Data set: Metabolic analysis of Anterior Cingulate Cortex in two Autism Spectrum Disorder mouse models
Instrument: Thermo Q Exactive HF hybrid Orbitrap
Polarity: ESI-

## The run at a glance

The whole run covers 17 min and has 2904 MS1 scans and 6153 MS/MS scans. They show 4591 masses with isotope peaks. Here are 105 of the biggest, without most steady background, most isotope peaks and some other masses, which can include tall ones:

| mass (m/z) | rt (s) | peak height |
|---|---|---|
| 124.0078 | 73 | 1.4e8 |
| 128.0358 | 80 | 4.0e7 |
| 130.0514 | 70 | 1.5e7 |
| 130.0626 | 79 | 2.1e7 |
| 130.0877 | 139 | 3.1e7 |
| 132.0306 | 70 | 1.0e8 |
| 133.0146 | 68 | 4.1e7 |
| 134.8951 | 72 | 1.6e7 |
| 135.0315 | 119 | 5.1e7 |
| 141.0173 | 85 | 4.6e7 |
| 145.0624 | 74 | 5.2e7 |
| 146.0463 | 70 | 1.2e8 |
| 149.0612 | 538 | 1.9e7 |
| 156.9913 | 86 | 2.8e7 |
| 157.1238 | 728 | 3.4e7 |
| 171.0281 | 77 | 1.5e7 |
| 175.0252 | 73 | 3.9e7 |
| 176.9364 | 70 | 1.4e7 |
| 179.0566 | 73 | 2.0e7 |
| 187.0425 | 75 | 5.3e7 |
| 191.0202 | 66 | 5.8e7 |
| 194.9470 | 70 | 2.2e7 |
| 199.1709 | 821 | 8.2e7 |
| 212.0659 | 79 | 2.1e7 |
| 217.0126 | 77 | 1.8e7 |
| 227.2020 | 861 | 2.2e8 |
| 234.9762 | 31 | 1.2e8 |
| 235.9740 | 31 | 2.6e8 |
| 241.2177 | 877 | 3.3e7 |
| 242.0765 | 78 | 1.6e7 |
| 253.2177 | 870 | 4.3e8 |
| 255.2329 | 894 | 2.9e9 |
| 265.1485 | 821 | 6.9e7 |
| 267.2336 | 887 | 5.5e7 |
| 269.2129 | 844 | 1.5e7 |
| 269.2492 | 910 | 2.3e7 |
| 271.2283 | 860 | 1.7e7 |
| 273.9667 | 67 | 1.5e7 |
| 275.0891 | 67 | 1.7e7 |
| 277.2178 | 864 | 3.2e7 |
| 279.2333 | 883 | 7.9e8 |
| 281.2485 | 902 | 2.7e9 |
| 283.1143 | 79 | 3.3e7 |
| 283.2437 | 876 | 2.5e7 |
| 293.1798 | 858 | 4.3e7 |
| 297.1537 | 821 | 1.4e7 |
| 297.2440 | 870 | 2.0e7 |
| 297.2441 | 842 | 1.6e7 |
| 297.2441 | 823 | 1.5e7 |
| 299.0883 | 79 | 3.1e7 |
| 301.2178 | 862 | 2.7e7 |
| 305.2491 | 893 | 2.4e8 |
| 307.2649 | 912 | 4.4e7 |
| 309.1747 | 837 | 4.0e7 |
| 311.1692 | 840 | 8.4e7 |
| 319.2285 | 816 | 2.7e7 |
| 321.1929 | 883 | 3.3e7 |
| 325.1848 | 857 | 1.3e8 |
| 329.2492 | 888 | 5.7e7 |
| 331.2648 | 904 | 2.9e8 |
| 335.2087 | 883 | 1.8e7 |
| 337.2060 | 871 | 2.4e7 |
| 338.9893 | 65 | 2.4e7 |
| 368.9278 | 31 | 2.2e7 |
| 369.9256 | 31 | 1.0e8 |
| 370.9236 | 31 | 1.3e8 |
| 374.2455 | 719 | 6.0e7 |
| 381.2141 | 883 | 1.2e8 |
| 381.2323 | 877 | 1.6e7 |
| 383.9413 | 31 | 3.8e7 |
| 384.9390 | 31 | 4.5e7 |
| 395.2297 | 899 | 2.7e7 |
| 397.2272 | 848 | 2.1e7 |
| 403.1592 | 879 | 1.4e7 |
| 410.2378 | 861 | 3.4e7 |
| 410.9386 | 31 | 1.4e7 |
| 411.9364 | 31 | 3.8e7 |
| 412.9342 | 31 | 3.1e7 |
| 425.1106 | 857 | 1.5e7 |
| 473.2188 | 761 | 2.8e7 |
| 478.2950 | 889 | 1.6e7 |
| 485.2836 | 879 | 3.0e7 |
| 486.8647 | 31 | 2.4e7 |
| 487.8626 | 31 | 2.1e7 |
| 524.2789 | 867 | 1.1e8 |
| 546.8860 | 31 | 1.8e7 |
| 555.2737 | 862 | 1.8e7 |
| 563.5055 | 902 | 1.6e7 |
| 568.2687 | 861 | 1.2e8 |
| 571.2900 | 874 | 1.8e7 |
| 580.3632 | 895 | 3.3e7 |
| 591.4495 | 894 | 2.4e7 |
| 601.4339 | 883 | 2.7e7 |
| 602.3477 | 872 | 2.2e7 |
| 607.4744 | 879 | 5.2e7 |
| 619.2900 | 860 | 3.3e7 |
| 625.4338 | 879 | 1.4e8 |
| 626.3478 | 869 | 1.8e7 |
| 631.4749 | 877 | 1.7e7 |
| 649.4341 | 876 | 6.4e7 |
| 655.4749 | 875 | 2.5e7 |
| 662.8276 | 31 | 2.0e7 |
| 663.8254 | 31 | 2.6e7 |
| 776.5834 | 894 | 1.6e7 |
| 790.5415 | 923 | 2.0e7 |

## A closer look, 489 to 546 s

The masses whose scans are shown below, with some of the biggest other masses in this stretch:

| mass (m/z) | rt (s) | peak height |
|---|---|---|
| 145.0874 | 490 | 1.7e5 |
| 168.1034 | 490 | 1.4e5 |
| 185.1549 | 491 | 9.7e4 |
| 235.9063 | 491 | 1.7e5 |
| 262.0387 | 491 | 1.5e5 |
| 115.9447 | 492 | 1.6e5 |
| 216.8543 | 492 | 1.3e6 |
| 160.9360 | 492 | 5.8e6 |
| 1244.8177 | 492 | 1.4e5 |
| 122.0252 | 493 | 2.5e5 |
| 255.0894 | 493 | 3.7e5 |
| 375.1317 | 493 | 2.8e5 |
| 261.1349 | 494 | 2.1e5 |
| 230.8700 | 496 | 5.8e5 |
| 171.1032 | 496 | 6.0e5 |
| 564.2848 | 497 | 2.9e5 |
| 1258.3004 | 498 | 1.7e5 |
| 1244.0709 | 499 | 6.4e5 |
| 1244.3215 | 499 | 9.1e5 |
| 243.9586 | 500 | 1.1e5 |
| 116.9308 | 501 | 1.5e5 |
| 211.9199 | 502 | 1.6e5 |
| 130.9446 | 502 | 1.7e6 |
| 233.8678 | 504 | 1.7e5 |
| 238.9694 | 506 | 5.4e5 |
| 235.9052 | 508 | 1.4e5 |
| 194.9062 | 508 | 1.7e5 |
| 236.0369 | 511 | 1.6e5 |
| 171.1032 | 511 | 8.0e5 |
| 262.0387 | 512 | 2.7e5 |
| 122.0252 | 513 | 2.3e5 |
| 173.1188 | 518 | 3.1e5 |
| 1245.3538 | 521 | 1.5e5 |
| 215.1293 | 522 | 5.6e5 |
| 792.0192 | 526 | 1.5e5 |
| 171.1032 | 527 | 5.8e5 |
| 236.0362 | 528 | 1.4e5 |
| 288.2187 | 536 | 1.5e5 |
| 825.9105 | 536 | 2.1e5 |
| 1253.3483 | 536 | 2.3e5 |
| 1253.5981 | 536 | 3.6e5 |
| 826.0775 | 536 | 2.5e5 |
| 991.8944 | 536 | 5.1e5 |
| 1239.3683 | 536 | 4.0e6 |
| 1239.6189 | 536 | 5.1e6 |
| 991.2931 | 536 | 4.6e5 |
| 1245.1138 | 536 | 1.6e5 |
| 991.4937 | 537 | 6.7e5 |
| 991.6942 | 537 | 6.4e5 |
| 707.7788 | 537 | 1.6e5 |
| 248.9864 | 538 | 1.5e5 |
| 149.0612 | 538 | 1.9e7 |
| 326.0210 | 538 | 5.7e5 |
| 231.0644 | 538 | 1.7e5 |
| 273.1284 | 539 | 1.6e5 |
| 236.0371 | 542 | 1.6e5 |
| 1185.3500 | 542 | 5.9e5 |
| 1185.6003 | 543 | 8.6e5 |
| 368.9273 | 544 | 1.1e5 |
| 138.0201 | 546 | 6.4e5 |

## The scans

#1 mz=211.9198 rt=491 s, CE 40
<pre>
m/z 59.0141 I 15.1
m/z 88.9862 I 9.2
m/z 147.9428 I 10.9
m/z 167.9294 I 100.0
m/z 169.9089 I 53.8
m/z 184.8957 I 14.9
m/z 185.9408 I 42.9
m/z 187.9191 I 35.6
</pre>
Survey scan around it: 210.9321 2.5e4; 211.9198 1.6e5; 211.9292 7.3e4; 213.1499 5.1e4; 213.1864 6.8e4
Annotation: Likely inorganic or metal-containing ion. Confidence 0.80.

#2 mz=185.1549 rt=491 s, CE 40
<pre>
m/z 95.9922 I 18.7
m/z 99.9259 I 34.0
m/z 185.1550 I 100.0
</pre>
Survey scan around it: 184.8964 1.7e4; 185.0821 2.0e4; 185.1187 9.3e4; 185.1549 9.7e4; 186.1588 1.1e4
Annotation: Best ion formula, uncertain: C11H21O2-. This scan alone may not settle the call. The spectrum may be mixed.

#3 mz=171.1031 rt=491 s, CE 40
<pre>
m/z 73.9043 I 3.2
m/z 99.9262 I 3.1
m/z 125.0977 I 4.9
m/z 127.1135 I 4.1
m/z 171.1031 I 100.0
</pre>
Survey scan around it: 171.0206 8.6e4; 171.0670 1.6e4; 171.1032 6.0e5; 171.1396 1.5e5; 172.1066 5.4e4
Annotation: Composition C9H15O3-; not identified further. Confidence 0.99.
Assigned peaks:
171.1031: C9H15O3- (precursor)
127.1135: C8H15O- (CO2 lost)
125.0977: C8H13O- (CH2O2 lost)

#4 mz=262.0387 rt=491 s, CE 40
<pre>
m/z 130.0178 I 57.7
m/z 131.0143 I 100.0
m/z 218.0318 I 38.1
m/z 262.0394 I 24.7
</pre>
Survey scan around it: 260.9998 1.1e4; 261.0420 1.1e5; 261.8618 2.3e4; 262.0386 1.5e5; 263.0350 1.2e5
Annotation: Likely metal adduct ion. Confidence 0.60.

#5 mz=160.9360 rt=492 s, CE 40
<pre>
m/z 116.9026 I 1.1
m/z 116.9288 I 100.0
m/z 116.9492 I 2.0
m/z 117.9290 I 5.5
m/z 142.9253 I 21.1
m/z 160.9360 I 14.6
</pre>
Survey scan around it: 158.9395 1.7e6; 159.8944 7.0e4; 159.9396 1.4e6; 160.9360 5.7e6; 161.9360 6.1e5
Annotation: Likely inorganic or metal-containing ion. Confidence 0.80.

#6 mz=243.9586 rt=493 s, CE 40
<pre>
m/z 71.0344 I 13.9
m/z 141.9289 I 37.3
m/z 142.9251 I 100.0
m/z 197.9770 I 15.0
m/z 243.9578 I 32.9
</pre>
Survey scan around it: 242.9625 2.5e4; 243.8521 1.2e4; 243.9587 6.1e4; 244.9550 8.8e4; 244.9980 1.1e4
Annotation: Likely inorganic or metal-containing ion. Confidence 0.65.

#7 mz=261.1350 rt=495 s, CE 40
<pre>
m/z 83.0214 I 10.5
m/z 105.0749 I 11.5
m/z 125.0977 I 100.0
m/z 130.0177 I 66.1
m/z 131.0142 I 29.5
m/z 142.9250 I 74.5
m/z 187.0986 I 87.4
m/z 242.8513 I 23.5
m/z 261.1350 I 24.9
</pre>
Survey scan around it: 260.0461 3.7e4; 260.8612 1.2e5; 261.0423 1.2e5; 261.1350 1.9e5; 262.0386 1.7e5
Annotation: Best ion formula, uncertain: C12H21O6-. Confidence 0.84. The spectrum may be mixed.
Assigned peaks:
261.1350: C12H21O6- (precursor)
187.0986: C9H15O4- (C3H6O2 lost)
125.0977: C8H13O-

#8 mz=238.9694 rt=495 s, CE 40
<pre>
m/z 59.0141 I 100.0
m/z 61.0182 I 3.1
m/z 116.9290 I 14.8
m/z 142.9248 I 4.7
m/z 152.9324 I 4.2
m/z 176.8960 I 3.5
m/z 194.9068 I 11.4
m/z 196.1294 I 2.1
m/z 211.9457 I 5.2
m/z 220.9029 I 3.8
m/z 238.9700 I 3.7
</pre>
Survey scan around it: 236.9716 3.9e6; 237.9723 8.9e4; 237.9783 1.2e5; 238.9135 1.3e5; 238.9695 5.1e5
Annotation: Ranked ion formulas (unconfirmed): C6H7O6S2-, score 0.66. Top candidate: [M-H]- of C6H8O6S2. If C6H7O6S2-: assigned product ions: 152.9324 C2HO4S2-, 59.0141 C2H3O2-.

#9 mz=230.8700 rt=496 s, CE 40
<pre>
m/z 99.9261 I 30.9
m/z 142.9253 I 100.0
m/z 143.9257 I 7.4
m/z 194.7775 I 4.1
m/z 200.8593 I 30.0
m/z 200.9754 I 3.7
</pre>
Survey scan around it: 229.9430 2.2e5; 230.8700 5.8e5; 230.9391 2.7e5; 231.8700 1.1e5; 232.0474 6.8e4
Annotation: Likely inorganic or metal-containing ion. Confidence 0.80.

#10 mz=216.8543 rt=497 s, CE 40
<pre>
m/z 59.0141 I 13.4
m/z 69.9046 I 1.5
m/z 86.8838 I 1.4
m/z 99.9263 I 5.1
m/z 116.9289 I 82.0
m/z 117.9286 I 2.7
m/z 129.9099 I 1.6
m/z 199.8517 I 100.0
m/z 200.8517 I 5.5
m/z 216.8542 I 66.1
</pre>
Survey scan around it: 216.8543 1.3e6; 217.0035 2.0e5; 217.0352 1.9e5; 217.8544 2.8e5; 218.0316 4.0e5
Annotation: Likely inorganic or metal-containing ion. Confidence 0.80.

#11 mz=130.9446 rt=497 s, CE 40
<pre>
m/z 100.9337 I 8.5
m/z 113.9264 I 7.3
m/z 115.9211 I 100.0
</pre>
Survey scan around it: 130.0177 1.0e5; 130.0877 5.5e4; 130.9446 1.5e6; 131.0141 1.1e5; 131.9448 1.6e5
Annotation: Likely inorganic or metal-containing ion. Confidence 0.80.

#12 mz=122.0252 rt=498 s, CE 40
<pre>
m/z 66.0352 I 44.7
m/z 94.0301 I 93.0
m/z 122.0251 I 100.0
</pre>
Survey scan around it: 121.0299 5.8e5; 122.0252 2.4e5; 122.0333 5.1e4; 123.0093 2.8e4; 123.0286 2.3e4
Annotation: Ion C6H4NO2-, likely [M-H]- of C6H5NO2; structure open. Confidence 0.99.
Assigned peaks:
122.0251: C6H4NO2- (precursor)
94.0301: C5H4NO- (CO lost)
66.0352: C4H4N- (C2O2 lost)
Ranked candidates for C6H5NO2 [M-H]-:
1H-pyrrole-2,5-dicarbaldehyde, O=Cc1ccc(C=O)[nH]1 (8%)
1H-pyrrole-2,4-dicarbaldehyde, O=Cc1c[nH]c(C=O)c1 (5%)
none of these (87%)

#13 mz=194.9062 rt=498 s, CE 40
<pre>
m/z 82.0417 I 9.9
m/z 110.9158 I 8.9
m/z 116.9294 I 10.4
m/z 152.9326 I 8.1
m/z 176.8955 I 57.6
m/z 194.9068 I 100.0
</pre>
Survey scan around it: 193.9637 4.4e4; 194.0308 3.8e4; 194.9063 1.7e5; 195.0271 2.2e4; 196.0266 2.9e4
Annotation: Likely inorganic or metal-containing ion. Confidence 0.65.

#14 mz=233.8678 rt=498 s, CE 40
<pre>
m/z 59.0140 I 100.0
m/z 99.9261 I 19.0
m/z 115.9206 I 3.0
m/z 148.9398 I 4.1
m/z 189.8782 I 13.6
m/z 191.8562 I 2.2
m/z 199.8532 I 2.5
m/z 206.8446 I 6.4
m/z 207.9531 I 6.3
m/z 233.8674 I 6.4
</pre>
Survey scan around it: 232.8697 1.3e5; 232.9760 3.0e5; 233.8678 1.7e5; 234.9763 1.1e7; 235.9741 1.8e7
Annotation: Likely inorganic or metal-containing ion. Confidence 0.80.

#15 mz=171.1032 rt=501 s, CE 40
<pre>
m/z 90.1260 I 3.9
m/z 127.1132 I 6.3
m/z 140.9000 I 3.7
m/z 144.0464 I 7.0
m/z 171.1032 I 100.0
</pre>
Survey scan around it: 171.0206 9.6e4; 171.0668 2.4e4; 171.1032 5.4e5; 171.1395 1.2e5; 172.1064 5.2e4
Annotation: Composition C9H15O3-; not identified further.

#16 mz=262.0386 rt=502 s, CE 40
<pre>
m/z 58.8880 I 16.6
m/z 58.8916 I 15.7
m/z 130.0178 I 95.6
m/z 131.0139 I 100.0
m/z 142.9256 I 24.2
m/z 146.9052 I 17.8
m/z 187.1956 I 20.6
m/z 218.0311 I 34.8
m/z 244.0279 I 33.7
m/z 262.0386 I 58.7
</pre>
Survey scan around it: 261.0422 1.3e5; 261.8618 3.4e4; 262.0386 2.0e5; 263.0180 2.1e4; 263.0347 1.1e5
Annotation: Likely metal adduct ion. Confidence 0.60.

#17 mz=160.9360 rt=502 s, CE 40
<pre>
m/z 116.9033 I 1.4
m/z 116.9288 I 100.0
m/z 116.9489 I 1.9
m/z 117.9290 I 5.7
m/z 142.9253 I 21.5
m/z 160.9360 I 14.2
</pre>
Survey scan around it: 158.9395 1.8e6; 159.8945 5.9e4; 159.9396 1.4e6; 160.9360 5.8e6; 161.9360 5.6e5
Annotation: Likely inorganic or metal-containing ion. Confidence 0.80.

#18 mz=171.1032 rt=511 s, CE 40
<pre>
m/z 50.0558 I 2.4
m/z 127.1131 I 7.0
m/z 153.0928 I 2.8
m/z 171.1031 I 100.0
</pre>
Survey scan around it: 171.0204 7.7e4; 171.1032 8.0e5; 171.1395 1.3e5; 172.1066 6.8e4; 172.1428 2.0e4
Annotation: Composition C9H15O3-; not identified further. Confidence 0.99.
Assigned peaks:
171.1031: C9H15O3- (precursor)
153.0928: C9H13O2- (H2O lost)
127.1131: C8H15O- (CO2 lost)

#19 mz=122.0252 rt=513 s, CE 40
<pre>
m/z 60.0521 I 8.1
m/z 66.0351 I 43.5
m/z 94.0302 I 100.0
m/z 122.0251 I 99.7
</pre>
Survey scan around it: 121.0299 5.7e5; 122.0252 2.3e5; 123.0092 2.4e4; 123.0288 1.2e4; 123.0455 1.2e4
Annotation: Ion C6H4NO2-, likely [M-H]- of C6H5NO2; structure open. Confidence 0.91.
Assigned peaks:
122.0251: C6H4NO2- (precursor)
94.0302: C5H4NO- (CO lost)
66.0351: C4H4N- (C2O2 lost)

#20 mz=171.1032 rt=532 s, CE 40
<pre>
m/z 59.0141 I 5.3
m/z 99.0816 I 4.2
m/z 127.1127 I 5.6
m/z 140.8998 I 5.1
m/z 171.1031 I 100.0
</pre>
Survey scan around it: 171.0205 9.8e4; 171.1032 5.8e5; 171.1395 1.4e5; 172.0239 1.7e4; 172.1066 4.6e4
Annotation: Composition C9H15O3-; not identified further. Confidence 0.98.
Assigned peaks:
171.1031: C9H15O3- (precursor)
127.1127: C8H15O- (CO2 lost)
99.0816: C6H11O- (C3H4O2 lost)
59.0141: C2H3O2-

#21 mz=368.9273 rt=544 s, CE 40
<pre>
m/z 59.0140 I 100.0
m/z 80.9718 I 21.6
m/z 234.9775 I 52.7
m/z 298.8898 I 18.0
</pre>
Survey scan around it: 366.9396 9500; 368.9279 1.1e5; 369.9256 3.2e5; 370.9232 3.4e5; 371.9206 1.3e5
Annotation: Likely inorganic or metal-containing ion. Confidence 0.65.

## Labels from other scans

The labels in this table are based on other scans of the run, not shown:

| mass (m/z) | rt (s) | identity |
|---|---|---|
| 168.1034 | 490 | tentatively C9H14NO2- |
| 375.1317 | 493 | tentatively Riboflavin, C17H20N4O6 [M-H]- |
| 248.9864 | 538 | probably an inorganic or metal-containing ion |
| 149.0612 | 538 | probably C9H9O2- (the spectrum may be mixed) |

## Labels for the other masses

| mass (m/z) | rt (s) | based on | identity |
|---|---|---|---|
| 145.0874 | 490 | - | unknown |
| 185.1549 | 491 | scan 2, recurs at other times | tentatively C11H21O2- (the spectrum may be mixed) (perhaps background, or a peak's tail) |
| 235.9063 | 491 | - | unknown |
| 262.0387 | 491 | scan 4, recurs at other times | probably a metal adduct ion (perhaps background, or a peak's tail) |
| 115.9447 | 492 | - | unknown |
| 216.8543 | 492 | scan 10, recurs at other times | probably an inorganic or metal-containing ion (perhaps background, or a peak's tail) |
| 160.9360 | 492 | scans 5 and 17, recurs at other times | probably an inorganic or metal-containing ion (perhaps background, or a peak's tail) |
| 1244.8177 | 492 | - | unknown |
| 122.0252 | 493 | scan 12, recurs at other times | probably C6H5NO2 [M-H]- (perhaps background, or a peak's tail) |
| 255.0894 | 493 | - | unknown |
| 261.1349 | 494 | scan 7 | tentatively C12H21O6- (the spectrum may be mixed) |
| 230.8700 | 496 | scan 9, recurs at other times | probably an inorganic or metal-containing ion (perhaps background, or a peak's tail) |
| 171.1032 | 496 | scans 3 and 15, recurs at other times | C9H15O3- (perhaps background, or a peak's tail) |
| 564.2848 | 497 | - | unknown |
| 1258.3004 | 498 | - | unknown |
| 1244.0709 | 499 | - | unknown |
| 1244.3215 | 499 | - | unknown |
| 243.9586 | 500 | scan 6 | probably an inorganic or metal-containing ion |
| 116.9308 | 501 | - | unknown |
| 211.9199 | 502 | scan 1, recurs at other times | probably an inorganic or metal-containing ion (perhaps background, or a peak's tail) |
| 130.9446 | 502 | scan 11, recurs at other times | probably an inorganic or metal-containing ion (perhaps background, or a peak's tail) |
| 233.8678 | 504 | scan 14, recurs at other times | probably an inorganic or metal-containing ion (perhaps background, or a peak's tail) |
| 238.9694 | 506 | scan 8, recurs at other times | unknown (perhaps background, or a peak's tail) |
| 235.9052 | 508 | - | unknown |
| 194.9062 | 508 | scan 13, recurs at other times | probably an inorganic or metal-containing ion (perhaps background, or a peak's tail) |
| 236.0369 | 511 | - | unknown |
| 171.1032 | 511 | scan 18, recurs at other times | C9H15O3- (perhaps background, or a peak's tail) |
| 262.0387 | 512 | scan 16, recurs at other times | probably a metal adduct ion (perhaps background, or a peak's tail) |
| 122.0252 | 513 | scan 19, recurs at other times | probably C6H5NO2 [M-H]- (perhaps background, or a peak's tail) |
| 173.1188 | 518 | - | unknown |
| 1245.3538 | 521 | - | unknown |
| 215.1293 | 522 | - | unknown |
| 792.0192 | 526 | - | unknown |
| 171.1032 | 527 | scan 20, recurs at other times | C9H15O3- (perhaps background, or a peak's tail) |
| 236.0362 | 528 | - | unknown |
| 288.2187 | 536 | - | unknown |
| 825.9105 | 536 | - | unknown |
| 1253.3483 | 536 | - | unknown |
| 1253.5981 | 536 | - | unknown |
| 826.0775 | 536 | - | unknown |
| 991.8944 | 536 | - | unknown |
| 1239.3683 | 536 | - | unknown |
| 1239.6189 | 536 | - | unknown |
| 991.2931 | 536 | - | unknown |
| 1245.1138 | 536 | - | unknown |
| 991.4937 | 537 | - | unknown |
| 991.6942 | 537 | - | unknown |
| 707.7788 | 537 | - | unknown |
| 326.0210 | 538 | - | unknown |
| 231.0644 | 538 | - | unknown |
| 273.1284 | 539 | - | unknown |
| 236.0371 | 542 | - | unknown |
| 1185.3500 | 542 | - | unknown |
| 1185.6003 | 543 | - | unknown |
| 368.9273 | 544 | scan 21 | probably an inorganic or metal-containing ion |
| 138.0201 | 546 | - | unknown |